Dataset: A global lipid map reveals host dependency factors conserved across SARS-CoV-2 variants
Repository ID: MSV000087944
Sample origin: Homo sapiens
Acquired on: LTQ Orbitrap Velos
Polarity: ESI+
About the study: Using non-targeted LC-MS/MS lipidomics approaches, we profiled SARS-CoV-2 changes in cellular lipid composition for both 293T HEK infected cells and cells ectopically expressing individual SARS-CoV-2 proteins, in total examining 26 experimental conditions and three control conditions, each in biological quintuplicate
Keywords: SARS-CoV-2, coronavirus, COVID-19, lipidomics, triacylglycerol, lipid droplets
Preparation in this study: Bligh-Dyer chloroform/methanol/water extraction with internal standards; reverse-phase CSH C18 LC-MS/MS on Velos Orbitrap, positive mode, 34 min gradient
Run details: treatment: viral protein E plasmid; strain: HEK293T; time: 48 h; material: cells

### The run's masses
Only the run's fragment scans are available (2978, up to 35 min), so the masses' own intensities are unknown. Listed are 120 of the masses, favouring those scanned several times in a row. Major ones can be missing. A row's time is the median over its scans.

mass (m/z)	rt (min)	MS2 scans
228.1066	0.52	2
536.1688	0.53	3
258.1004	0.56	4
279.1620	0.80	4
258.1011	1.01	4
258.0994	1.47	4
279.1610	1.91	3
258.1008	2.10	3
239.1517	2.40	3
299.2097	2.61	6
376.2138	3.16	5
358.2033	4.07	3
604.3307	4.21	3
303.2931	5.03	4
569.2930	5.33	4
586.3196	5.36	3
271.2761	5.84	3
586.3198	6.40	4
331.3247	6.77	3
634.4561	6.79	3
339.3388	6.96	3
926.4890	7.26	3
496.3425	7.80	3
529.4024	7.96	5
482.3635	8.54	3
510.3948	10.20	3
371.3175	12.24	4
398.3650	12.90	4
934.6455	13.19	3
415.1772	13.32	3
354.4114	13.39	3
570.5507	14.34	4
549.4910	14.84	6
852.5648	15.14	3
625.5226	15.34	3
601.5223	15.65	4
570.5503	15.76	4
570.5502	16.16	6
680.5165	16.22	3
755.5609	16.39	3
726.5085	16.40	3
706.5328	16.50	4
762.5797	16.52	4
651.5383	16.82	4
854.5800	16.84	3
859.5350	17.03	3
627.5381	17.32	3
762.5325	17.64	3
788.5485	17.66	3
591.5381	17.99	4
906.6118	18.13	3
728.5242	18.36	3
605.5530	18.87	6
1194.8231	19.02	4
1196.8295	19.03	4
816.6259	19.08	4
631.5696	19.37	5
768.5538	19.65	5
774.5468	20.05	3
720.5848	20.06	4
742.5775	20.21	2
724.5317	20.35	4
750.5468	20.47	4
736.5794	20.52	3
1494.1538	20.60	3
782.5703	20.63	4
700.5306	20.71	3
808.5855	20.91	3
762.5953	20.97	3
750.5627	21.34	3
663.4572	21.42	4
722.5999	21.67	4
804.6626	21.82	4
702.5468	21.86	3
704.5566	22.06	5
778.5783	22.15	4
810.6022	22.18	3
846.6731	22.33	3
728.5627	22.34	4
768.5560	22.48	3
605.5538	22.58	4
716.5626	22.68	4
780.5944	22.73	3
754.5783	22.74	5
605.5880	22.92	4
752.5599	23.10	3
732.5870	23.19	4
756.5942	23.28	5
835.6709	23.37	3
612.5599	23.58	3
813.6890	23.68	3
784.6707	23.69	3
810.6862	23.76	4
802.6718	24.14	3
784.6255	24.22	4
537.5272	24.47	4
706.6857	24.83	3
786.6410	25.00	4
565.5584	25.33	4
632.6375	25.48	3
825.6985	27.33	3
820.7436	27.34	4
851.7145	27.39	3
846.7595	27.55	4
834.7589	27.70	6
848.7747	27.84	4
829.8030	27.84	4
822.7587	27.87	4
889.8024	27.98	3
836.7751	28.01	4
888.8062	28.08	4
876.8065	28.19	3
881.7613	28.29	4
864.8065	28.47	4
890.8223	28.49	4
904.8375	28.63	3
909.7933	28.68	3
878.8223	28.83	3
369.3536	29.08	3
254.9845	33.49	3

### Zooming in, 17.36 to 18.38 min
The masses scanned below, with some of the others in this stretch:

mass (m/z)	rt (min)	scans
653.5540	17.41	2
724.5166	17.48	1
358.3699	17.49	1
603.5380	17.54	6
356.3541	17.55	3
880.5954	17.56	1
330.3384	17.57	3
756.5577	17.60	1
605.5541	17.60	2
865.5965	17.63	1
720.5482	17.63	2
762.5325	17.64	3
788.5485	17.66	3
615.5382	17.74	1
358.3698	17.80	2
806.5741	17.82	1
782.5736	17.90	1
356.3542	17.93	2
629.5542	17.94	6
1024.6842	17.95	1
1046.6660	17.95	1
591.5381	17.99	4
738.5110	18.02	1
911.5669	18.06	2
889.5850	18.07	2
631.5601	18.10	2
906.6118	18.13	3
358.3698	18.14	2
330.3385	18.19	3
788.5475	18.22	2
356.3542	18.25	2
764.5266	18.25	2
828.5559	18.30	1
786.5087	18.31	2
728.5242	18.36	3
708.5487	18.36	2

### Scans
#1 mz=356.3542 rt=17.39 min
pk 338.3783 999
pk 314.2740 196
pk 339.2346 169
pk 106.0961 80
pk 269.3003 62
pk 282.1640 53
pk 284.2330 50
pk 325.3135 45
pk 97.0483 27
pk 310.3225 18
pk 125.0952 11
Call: Ion formula C22H46NO2+; adduct and structure open. Some main peaks are unassigned, so the spectrum may be mixed.

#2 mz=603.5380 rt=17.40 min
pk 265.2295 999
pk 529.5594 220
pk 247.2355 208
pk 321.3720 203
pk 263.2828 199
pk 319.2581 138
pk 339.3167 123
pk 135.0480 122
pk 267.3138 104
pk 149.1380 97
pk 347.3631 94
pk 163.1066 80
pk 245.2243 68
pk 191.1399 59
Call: Ion formula probably C39H71O4+. Some main peaks are unassigned, so the spectrum may be mixed.

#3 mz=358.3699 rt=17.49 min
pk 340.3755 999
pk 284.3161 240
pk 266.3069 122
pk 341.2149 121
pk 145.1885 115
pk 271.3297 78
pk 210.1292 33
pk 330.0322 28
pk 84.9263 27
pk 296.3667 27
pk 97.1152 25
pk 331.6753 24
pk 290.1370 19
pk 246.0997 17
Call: Ion formula probably C22H48NO2+. Some main peaks are unassigned, so the spectrum may be mixed.

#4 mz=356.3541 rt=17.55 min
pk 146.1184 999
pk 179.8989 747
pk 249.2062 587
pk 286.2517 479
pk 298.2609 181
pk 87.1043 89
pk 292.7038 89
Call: Ion formula probably C22H46NO2+.

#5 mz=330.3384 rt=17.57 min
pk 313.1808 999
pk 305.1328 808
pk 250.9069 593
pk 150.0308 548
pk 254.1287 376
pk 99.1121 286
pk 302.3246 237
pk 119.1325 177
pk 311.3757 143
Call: Ion formula probably C20H44NO2+. Some main peaks are unassigned, so the spectrum may be mixed.

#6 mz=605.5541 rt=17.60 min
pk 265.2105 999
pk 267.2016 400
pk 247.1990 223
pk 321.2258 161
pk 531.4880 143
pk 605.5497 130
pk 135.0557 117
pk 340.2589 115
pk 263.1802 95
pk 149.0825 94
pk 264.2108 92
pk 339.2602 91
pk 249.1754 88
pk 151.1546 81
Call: Ion formula C39H73O4+; adduct and structure open. A better scan would help confirm this. Some main peaks are unassigned, so the spectrum may be mixed.

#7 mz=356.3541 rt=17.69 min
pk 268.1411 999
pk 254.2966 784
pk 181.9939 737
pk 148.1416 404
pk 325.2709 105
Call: Ion formula C22H46NO2+; adduct and structure open. Some main peaks are unassigned, so the spectrum may be mixed.

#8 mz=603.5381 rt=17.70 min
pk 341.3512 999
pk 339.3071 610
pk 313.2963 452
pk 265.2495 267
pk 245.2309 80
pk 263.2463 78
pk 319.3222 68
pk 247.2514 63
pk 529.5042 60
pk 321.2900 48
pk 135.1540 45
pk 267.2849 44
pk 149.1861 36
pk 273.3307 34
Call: Ion formula probably C39H71O4+. Some main peaks are unassigned, so the spectrum may be mixed.

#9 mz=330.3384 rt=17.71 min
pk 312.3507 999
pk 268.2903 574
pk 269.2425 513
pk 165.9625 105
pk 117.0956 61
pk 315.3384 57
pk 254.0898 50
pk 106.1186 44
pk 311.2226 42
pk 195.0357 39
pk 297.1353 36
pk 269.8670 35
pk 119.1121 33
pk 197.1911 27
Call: Ion formula probably C20H44NO2+. A better scan would help confirm this. Some main peaks are unassigned, so the spectrum may be mixed.

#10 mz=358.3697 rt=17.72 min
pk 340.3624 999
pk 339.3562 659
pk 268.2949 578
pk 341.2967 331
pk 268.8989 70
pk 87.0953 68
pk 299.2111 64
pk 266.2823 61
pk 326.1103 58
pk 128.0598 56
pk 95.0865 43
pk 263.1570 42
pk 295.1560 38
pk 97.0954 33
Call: Ion formula C22H48NO2+; adduct and structure open. A better scan would help confirm this.

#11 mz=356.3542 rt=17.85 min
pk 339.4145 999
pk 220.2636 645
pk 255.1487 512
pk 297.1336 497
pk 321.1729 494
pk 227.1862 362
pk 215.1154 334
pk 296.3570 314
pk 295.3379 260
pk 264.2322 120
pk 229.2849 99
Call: Ion formula C22H46NO2+; adduct and structure open.

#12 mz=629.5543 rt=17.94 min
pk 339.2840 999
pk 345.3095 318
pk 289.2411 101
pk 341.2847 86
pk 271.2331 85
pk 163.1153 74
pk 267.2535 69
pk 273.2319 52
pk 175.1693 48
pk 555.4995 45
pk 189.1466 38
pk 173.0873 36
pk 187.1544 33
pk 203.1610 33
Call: Ion formula probably C41H73O4+. A better scan would help confirm this. Some main peaks are unassigned, so the spectrum may be mixed.

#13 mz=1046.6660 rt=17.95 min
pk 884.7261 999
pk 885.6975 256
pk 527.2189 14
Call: Ion formula probably C52H97NNaO18+. Another ion of the same compound would help confirm this.

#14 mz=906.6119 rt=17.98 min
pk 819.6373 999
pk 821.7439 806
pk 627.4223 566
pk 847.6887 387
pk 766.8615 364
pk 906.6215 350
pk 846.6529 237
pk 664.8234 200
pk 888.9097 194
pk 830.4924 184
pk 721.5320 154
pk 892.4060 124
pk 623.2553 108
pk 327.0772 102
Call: Ion formula probably C47H89NO13P+. A better scan would help confirm this. Some main peaks are unassigned, so the spectrum may be mixed.

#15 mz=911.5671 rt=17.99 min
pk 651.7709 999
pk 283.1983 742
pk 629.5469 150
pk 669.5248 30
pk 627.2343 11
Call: Ion formula probably C47H85NaO13P+. A better scan would help confirm this. Some main peaks are unassigned, so the spectrum may be mixed.

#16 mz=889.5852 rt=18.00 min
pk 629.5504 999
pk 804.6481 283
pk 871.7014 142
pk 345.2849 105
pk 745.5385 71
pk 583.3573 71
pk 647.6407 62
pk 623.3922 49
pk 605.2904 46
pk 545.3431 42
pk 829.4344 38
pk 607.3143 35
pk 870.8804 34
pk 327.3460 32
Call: Ion formula probably C47H86O13P+. A better scan would help confirm this.

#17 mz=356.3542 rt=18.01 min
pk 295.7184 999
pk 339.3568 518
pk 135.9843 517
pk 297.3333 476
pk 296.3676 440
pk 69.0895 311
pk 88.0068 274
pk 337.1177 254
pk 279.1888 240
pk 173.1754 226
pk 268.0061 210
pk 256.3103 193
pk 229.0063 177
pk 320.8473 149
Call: Ion formula C22H46NO2+; adduct and structure open.

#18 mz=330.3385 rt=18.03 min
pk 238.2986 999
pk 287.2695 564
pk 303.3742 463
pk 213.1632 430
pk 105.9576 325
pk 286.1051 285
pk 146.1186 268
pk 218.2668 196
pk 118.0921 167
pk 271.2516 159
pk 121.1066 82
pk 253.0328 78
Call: Ion formula probably C20H44NO2+. Some main peaks are unassigned, so the spectrum may be mixed.

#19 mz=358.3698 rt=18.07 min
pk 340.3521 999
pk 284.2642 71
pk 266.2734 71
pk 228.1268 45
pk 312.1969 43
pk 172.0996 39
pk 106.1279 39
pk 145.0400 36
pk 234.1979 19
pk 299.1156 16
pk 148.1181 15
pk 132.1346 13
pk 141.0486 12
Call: Ion formula probably C22H48NO2+.

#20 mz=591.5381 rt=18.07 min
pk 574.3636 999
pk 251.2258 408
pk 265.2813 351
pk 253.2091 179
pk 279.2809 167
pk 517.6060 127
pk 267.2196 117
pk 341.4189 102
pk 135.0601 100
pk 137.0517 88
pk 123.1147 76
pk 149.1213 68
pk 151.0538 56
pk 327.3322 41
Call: Ion formula C38H71O4+; adduct and structure open. A better scan would help confirm this. Some main peaks are unassigned, so the spectrum may be mixed.

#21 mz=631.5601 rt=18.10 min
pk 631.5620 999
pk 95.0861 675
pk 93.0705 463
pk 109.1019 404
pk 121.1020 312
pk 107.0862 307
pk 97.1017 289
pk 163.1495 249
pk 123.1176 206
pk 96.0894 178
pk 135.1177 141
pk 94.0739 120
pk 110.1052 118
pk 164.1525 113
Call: Ranked ion formulas (unconfirmed): C43H71N2O+, score 0.14. Low-mass fragments fit 163.1495 C12H19+, 135.1177 C10H15+, 123.1176 C9H15+, 121.1020 C9H13+, 109.1019 C8H13+, 107.0862 C8H11+, 97.1017 C7H13+, 95.0861 C7H11+, 93.0705 C7H9+.

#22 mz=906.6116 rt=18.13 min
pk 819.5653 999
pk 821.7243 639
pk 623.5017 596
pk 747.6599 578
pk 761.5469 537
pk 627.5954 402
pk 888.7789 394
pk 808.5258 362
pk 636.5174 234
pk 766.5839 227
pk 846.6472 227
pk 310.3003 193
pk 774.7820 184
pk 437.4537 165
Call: Ion formula probably C47H89NO13P+. A better scan would help confirm this.

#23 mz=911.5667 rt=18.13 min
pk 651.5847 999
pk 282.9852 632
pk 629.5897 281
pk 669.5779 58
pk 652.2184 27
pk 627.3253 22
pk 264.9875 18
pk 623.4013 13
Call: Ion C47H85NaO13P+, likely [M+Na]+ of C47H85O13P; structure open. A better scan would help confirm this. Estimated probability 0.75.
Peak formulas, by exact mass: 651.5847 C39H81NaO3P+; 282.9852 C5H9NaO10P+

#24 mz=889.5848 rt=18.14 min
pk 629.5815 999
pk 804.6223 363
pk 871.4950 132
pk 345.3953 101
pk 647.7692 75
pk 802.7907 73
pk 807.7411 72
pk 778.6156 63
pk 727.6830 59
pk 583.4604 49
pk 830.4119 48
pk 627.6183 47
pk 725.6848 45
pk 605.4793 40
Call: Appears at about the same time as scan 23, and the two masses fit one molecule, C47H85O13P, as [M+Na]+ there and [M+H]+ here. Tentatively the lipid PI 38:3 (C47H85O13P, [M+H]+). A better scan would help confirm this. Estimated probability 0.69.
Peak formulas, by exact mass: 583.4604 C34H63O7+

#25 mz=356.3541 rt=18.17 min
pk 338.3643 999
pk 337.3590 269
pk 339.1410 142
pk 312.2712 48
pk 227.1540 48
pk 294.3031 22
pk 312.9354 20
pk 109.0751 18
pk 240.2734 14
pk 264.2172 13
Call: Ion formula probably C22H46NO2+. Some main peaks are unassigned, so the spectrum may be mixed.

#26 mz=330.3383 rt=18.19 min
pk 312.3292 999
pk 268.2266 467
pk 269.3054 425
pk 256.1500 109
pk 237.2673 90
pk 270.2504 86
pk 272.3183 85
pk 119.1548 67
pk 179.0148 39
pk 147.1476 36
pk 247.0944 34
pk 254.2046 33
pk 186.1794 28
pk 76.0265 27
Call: Ion formula C20H44NO2+; adduct and structure open.

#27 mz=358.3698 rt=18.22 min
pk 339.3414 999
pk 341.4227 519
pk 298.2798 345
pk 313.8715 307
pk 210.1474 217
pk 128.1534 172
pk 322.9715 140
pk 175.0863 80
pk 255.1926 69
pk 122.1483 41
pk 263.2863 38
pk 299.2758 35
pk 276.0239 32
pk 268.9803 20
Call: Ion formula probably C22H48NO2+. Some main peaks are unassigned, so the spectrum may be mixed.

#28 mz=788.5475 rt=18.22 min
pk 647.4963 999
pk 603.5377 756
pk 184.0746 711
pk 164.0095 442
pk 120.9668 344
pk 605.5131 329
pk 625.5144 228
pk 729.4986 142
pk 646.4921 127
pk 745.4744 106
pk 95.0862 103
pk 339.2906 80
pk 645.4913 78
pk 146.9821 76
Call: Ion formula C42H79NO10P+; adduct and structure open. Estimated probability 0.99. Class: Glycerophospholipids.
Peak formulas, by exact mass: 729.4986 C39H72NO9P+•; 603.5377 C39H71O4+ (C3H8NO6P lost); 339.2906 C21H39O3+; 184.0746 C5H15NO4P+; 95.0862 C7H11+

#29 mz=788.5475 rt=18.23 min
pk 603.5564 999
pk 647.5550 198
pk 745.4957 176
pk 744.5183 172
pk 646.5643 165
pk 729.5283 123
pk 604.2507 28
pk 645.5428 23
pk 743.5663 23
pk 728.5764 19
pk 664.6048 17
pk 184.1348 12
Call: Ion formula probably C42H79NO10P+. A better scan would help confirm this.

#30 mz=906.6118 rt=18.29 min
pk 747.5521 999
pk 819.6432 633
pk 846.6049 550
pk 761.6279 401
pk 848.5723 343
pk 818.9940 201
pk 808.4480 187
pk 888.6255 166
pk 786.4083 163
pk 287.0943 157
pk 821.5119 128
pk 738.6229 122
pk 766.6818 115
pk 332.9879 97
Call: Elutes with scan 23, and the two masses fit one molecule, C47H85O13P, as [M+Na]+ there and [M+NH4]+ here. The ion is then C47H89NO13P+.

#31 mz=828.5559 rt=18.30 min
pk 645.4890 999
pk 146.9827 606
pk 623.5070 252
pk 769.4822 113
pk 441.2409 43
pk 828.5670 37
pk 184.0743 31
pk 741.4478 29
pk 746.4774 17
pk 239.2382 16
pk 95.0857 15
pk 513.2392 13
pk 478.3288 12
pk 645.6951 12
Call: Ion C46H80NNaO8P+, likely [M+Na]+ of C46H80NO8P; structure open. Estimated probability 0.98. Class: Glycerophospholipids.
Peak formulas, by exact mass: 769.4822 C43H71NaO8P+ (C3H9N lost); 623.5070 C41H67O4+; 441.2409 C21H39NaO6P+; 146.9827 C2H5NaO4P+

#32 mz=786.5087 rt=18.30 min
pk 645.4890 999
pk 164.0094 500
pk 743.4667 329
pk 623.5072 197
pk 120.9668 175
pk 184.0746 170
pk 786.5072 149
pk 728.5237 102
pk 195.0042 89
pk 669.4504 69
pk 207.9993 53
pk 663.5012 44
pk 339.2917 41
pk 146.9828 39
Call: Ion formula probably C43H74NNaO8P+. Estimated probability 0.80.
Peak formulas, by exact mass: 786.5072 precursor; 743.4667 C41H69NaO8P+ (C2H5N lost); 669.4504 C35H67NaO8P+ (C8H7N lost); 645.4890 C41H66NaO4+ (C2H8NO4P lost); 623.5072 C41H67O4+ (C2H7NNaO4P lost); 339.2917 C21H39O3+; 207.9993 C3H8NNaO6P+; 195.0042 C3H9NaO6P+; 164.0094 C2H8NNaO4P+

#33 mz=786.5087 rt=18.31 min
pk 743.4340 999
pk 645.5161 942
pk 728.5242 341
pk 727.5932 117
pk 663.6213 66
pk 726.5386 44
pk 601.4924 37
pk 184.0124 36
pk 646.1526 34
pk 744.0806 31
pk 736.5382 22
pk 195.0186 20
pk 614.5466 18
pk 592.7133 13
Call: Ion formula probably C43H74NNaO8P+. A better scan would help confirm this.

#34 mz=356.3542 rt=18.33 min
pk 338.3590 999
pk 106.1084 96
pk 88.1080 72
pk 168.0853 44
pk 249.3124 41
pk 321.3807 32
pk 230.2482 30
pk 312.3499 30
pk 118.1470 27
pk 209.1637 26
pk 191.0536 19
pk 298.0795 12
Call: Ion formula C22H46NO2+; adduct and structure open. Some main peaks are unassigned, so the spectrum may be mixed.

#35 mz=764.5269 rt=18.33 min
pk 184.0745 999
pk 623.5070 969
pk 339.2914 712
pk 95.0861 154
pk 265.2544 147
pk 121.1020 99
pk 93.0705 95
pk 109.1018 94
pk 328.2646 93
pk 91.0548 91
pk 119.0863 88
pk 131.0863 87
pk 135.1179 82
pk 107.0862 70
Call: Ion formula C43H75NO8P+; adduct and structure open. Estimated probability 0.99.
Peak formulas, by exact mass: 623.5070 C41H67O4+ (C2H8NO4P lost); 339.2914 C21H39O3+; 328.2646 C22H34NO+; 265.2544 C18H33O+; 184.0745 C5H15NO4P+; 135.1179 C10H15+; 131.0863 C10H11+; 121.1020 C9H13+; 119.0863 C9H11+; 109.1018 C8H13+; 107.0862 C8H11+; 95.0861 C7H11+; 93.0705 C7H9+; 91.0548 C7H7+

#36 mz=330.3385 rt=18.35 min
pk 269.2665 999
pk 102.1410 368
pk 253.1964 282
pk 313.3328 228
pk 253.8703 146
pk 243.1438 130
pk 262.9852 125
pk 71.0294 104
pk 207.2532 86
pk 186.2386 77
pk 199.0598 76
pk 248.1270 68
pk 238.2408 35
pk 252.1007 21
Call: Ion formula probably C20H44NO2+. Some main peaks are unassigned, so the spectrum may be mixed.

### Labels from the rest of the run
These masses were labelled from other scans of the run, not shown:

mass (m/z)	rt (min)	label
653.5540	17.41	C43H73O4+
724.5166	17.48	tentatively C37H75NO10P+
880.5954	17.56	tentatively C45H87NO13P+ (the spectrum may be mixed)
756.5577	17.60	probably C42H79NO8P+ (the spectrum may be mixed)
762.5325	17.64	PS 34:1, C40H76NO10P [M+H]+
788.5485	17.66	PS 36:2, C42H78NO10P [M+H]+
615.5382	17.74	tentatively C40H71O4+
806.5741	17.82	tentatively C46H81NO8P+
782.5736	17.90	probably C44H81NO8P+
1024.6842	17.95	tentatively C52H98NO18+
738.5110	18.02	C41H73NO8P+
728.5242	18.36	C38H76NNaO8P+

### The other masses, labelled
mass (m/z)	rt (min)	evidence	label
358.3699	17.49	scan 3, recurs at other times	tentatively C22H48NO2+ (the spectrum may be mixed) (perhaps background, or a peak's tail)
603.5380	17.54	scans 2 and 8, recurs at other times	tentatively C39H71O4+ (the spectrum may be mixed) (perhaps background, or a peak's tail)
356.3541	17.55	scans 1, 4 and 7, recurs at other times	probably C22H46NO2+ (the spectrum may be mixed) (perhaps background, or a peak's tail)
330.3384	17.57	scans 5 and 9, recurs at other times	tentatively C20H44NO2+ (the spectrum may be mixed) (perhaps background, or a peak's tail)
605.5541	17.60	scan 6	probably C39H73O4+ (the spectrum may be mixed)
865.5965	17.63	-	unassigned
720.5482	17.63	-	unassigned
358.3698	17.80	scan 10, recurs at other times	probably C22H48NO2+ (perhaps background, or a peak's tail)
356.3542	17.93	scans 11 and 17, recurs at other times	probably C22H46NO2+ (perhaps background, or a peak's tail)
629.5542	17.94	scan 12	tentatively C41H73O4+ (the spectrum may be mixed)
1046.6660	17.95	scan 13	tentatively C52H97NNaO18+
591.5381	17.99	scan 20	probably C38H71O4+ (the spectrum may be mixed)
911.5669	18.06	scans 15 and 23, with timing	probably [M+Na]+ of the molecule that gives 889.5850 (tentatively PI 38:3)
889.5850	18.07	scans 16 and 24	tentatively PI 38:3, C47H85O13P [M+H]+
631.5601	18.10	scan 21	unassigned
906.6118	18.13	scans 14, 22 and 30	tentatively C47H89NO13P+ (the spectrum may be mixed)
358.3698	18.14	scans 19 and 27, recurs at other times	tentatively C22H48NO2+ (perhaps background, or a peak's tail)
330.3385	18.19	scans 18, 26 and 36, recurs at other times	tentatively C20H44NO2+ (the spectrum may be mixed) (perhaps background, or a peak's tail)
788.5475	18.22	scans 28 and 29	C42H79NO10P+
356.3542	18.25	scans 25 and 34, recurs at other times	tentatively C22H46NO2+ (the spectrum may be mixed) (perhaps background, or a peak's tail)
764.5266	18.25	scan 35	C43H75NO8P+
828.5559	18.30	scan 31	probably C46H80NO8P [M+Na]+
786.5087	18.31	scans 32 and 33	tentatively C43H74NNaO8P+
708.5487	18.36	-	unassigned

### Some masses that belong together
- At 18.07 min, 2 masses probably come from one molecule, tentatively PI 38:3 (C47H85O13P): 889.5850 [M+H]+ and 911.5669 [M+Na]+.